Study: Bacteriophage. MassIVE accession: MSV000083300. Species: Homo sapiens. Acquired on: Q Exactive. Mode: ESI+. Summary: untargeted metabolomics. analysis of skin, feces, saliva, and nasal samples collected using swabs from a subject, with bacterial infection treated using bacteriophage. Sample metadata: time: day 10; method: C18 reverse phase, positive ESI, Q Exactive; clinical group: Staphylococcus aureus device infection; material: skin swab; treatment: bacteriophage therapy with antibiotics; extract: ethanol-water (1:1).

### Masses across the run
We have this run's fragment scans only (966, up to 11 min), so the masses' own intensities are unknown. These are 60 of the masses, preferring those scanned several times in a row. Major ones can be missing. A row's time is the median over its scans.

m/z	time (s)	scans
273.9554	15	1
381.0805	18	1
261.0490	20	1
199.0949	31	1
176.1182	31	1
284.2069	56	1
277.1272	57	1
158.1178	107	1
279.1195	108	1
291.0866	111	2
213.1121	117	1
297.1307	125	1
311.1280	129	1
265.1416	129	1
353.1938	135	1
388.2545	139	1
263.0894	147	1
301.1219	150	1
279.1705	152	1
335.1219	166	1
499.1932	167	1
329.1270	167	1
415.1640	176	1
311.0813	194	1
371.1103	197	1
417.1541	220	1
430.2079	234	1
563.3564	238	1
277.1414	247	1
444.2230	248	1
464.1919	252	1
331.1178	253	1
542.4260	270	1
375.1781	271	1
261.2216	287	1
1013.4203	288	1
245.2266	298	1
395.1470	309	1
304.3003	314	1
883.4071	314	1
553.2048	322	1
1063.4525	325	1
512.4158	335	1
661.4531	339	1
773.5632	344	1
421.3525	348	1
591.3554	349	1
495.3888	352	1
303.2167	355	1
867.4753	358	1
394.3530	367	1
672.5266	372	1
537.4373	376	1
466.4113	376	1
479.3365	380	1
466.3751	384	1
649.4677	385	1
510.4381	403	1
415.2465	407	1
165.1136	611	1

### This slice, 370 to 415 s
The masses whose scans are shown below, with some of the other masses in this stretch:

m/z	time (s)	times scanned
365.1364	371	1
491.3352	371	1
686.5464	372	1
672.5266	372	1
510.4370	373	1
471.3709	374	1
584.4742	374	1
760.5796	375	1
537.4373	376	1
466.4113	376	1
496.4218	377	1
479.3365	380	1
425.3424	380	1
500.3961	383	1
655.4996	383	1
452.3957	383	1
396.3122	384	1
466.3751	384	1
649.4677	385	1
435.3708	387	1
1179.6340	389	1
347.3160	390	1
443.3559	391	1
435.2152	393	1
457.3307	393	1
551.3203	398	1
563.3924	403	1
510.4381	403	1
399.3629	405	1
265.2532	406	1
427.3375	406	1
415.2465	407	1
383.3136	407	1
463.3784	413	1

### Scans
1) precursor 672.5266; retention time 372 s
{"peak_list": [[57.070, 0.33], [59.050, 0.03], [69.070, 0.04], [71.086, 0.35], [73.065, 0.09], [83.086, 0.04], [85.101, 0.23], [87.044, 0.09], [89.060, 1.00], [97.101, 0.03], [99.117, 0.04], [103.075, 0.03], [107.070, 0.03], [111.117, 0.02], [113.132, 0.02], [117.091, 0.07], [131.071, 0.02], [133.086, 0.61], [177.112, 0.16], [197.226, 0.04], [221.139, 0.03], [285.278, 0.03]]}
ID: [M+NH4]+ of C34H70O11; a weak lead is CCCCCCCCCCCCCCOCCOCCOCCOCCOCCOCCOCCOCCOCCOCCO or something close to it. Likely class: Organooxygen compounds.

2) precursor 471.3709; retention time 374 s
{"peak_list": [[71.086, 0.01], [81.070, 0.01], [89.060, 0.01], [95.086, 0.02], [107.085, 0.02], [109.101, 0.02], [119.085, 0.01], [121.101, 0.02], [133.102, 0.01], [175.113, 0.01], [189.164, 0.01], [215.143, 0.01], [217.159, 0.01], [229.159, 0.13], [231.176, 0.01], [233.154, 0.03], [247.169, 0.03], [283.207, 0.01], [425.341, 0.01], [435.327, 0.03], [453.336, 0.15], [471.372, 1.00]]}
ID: By mass alone: 121.101 C9H13+, 109.101 C8H13+, 107.085 C8H11+, 95.086 C7H11+, 81.070 C6H9+. No confident formula. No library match.

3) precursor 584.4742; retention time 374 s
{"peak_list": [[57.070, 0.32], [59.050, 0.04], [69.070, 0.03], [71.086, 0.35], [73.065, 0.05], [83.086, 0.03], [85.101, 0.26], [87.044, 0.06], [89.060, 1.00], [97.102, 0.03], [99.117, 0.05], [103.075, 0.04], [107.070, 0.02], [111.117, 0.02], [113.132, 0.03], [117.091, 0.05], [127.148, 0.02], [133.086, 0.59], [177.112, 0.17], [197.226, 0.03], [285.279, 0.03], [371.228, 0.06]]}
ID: [M+NH4]+ of C30H62O9; a weak lead is CCCCCCCCCCCCCCOCCOCCOCCOCCOCCOCCOCCOCCO or something close to it. Likely class: Organooxygen compounds.

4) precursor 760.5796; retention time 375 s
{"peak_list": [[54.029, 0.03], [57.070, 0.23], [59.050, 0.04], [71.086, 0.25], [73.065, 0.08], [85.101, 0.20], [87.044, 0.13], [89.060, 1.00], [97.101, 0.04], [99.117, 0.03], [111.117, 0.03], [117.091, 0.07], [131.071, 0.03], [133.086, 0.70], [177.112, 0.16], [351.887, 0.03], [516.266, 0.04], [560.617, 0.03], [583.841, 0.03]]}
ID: [M+NH4]+ of C38H78O13; a weak lead is CCCCCCCCCCCCCCOCCOCCOCCOCCOCCOCCOCCOCCOCCOCCOCCOCCO or something close to it. Likely class: Organooxygen compounds.

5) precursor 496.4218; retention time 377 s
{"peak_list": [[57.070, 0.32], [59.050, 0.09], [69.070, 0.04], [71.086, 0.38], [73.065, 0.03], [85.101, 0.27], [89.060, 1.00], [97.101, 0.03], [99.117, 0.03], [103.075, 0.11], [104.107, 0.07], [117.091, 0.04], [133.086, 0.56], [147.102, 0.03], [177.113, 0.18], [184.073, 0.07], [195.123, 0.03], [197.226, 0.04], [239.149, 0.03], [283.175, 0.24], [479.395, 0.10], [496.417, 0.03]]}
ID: Precursor loses NH3 to 479.395. [M+NH4]+ of C26H54O7; a weak lead is 3,6,9,12,15,18-Hexaoxadotriacontan-1-ol, CCCCCCCCCCCCCCOCCOCCOCCOCCOCCOCCO or something close to it. Likely class: Organooxygen compounds.

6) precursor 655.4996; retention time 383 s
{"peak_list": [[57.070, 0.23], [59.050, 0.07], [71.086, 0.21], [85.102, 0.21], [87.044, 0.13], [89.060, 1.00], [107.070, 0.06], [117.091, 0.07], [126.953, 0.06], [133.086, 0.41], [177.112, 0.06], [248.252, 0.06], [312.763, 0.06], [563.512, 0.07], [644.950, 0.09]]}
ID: [M+H]+ of C34H70O11; a weak lead is CCCCCCCCCCCCCCOCCOCCOCCOCCOCCOCCOCCOCCOCCOCCO or something close to it. Likely class: Organooxygen compounds.

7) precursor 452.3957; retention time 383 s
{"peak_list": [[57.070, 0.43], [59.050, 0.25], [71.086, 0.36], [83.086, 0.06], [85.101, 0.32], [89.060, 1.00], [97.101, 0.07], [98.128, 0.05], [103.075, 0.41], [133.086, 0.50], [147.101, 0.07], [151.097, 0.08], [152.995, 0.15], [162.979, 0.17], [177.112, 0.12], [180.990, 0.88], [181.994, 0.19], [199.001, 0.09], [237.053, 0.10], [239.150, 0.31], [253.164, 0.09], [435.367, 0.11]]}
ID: Likely formula C24H50O6 ([M+NH4]+, ion C24H54NO6+).
Candidates for C24H50O6 [M+NH4]+, with the chance of each: CCCCCCCCCCCCCCOCCOCCOCCOCCOCCO 0.28 | CCCCCCCCCCCCCOCCOCCOCCOCCOCCOC 0.03 | none of these 0.69

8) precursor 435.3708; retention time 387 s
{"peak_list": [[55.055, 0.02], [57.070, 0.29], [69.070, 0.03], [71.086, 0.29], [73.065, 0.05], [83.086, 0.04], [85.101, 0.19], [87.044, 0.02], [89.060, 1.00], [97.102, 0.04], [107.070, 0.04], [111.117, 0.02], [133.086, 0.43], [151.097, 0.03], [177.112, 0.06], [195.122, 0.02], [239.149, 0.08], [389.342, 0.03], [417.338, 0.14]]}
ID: Appears at about the same time as scan 7, and together they fit one molecule, C24H50O6, as [M+NH4]+ there and [M+H]+ here. [M+H]+ of C24H50O6; a weak lead is CCCCCCCCCCCCCCOCCOCCOCCOCCOCCO or something close to it. Likely class: Organooxygen compounds.

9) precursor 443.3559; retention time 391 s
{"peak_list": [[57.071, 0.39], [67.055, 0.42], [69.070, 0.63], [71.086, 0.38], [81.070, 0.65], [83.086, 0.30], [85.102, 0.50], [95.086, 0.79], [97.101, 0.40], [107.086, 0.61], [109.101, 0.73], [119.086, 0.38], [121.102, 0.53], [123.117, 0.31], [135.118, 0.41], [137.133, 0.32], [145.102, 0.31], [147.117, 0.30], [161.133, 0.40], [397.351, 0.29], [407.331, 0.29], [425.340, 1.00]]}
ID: Precursor loses CH2O2 to 397.351. By mass alone: 109.101 C8H13+, 107.086 C8H11+, 95.086 C7H11+, 81.070 C6H9+, 69.070 C5H9+. No confident formula. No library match.

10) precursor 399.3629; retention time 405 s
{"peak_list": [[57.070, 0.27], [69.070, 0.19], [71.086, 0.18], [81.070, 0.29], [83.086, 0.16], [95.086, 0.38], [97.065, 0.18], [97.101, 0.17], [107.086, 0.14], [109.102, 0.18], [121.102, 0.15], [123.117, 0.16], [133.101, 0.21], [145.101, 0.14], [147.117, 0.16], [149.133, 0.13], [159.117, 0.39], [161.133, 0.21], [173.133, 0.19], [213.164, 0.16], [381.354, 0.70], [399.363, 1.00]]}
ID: Precursor loses H2O to 381.354. Composition C28H47O+; not identified further. Likely class: Steroids and steroid derivatives.

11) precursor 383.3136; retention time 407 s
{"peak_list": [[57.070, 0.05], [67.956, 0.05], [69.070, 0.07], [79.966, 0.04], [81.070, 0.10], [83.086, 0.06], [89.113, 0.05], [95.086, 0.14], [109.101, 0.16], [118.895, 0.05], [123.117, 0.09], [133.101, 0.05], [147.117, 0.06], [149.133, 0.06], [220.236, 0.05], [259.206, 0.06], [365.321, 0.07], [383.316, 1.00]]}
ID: [M+Na]+ of C21H44O4; a weak lead is 2-[2-(2-pentadecoxyethoxy)ethoxy]ethanol, CCCCCCCCCCCCCCCOCCOCCOCCO or something close to it. Likely class: Organooxygen compounds. Another ion of the same compound would help confirm this.

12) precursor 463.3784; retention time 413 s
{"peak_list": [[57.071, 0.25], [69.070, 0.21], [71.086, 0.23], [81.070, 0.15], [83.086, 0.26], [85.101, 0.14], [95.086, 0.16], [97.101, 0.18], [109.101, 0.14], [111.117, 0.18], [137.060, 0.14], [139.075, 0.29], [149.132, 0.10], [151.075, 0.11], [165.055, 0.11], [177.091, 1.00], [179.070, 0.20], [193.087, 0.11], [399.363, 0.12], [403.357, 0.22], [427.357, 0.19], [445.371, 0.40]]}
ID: Precursor loses 2 H2O to 427.357, C2H4O2 to 403.357, CH2O2 + H2O to 399.363. Likely formula C29H50O4 ([M+H]+, ion C29H51O4+).
Candidates for C29H50O4 [M+H]+, with the chance of each: CC1=C(C)C(=O)C2(CCC(C)(O)CCCC(C)CCCC(C)CCCC(C)C)OC2(C)C1=O 0.12 | Alpha-Tocospiro A, CC(=O)C1(O)C(C)=C(C)C(=O)C12CCC(C)(CCCC(C)CCCC(C)CCCC(C)C)O2 0.08 | CC1=C(CCC(C)(O)CCCC(C)CCCC(C)CCCC(C)C)C(=O)C2(C)OC2(C)C1=O 0.08 | CC(=O)C12OC(C)(CCCC(C)CCCC(C)CCCC(C)C)CCC1(O)C(=O)C(C)=C2C 0.06 | CC1=C(C)C(=O)C2(CCC(C)(CCCC(C)CCCC(C)CCCC(C)C)O2)C(C)(O)C1=O 0.04 | none of these 0.62

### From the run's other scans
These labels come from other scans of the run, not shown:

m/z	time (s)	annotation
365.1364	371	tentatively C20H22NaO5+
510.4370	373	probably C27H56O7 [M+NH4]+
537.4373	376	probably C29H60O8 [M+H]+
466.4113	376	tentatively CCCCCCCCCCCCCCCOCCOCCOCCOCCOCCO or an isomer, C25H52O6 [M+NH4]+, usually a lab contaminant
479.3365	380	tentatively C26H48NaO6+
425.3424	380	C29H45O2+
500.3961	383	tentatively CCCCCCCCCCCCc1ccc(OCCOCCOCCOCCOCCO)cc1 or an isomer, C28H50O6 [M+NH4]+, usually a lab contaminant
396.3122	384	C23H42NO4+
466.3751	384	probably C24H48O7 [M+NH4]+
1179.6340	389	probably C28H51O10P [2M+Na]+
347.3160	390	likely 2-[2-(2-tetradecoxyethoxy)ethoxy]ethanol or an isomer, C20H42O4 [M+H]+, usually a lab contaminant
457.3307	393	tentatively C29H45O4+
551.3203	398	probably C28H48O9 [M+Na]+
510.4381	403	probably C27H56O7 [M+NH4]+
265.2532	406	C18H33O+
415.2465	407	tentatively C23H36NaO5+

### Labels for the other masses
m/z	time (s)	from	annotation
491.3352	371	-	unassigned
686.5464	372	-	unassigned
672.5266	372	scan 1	tentatively CCCCCCCCCCCCCCOCCOCCOCCOCCOCCOCCOCCOCCOCCOCCO or an isomer, C34H70O11 [M+NH4]+, usually a lab contaminant
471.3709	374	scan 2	unassigned
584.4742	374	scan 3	tentatively CCCCCCCCCCCCCCOCCOCCOCCOCCOCCOCCOCCOCCO or an isomer, C30H62O9 [M+NH4]+, usually a lab contaminant
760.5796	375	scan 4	tentatively CCCCCCCCCCCCCCOCCOCCOCCOCCOCCOCCOCCOCCOCCOCCOCCOCCO or an isomer, C38H78O13 [M+NH4]+, usually a lab contaminant
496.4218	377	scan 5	tentatively 3,6,9,12,15,18-Hexaoxadotriacontan-1-ol or an isomer, C26H54O7 [M+NH4]+, usually a lab contaminant
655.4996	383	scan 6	tentatively CCCCCCCCCCCCCCOCCOCCOCCOCCOCCOCCOCCOCCOCCOCCO or an isomer, C34H70O11 [M+H]+, usually a lab contaminant
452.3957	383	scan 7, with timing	probably [M+NH4]+ of the molecule that gives 435.3708 (tentatively CCCCCCCCCCCCCCOCCOCCOCCOCCOCCO or an isomer), usually a lab contaminant
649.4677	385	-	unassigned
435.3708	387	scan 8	tentatively CCCCCCCCCCCCCCOCCOCCOCCOCCOCCO or an isomer, C24H50O6 [M+H]+, usually a lab contaminant
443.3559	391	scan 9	unassigned
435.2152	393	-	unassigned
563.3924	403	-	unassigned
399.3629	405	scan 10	C28H47O+
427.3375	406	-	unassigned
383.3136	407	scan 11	tentatively 2-[2-(2-pentadecoxyethoxy)ethoxy]ethanol or an isomer, C21H44O4 [M+Na]+, usually a lab contaminant
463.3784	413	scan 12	probably C29H50O4 [M+H]+

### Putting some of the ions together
- At 387 s, 2 masses probably come from one molecule, tentatively CCCCCCCCCCCCCCOCCOCCOCCOCCOCCO or an isomer (C24H50O6), usually a lab contaminant: 435.3708 [M+H]+ and 452.3957 [M+NH4]+.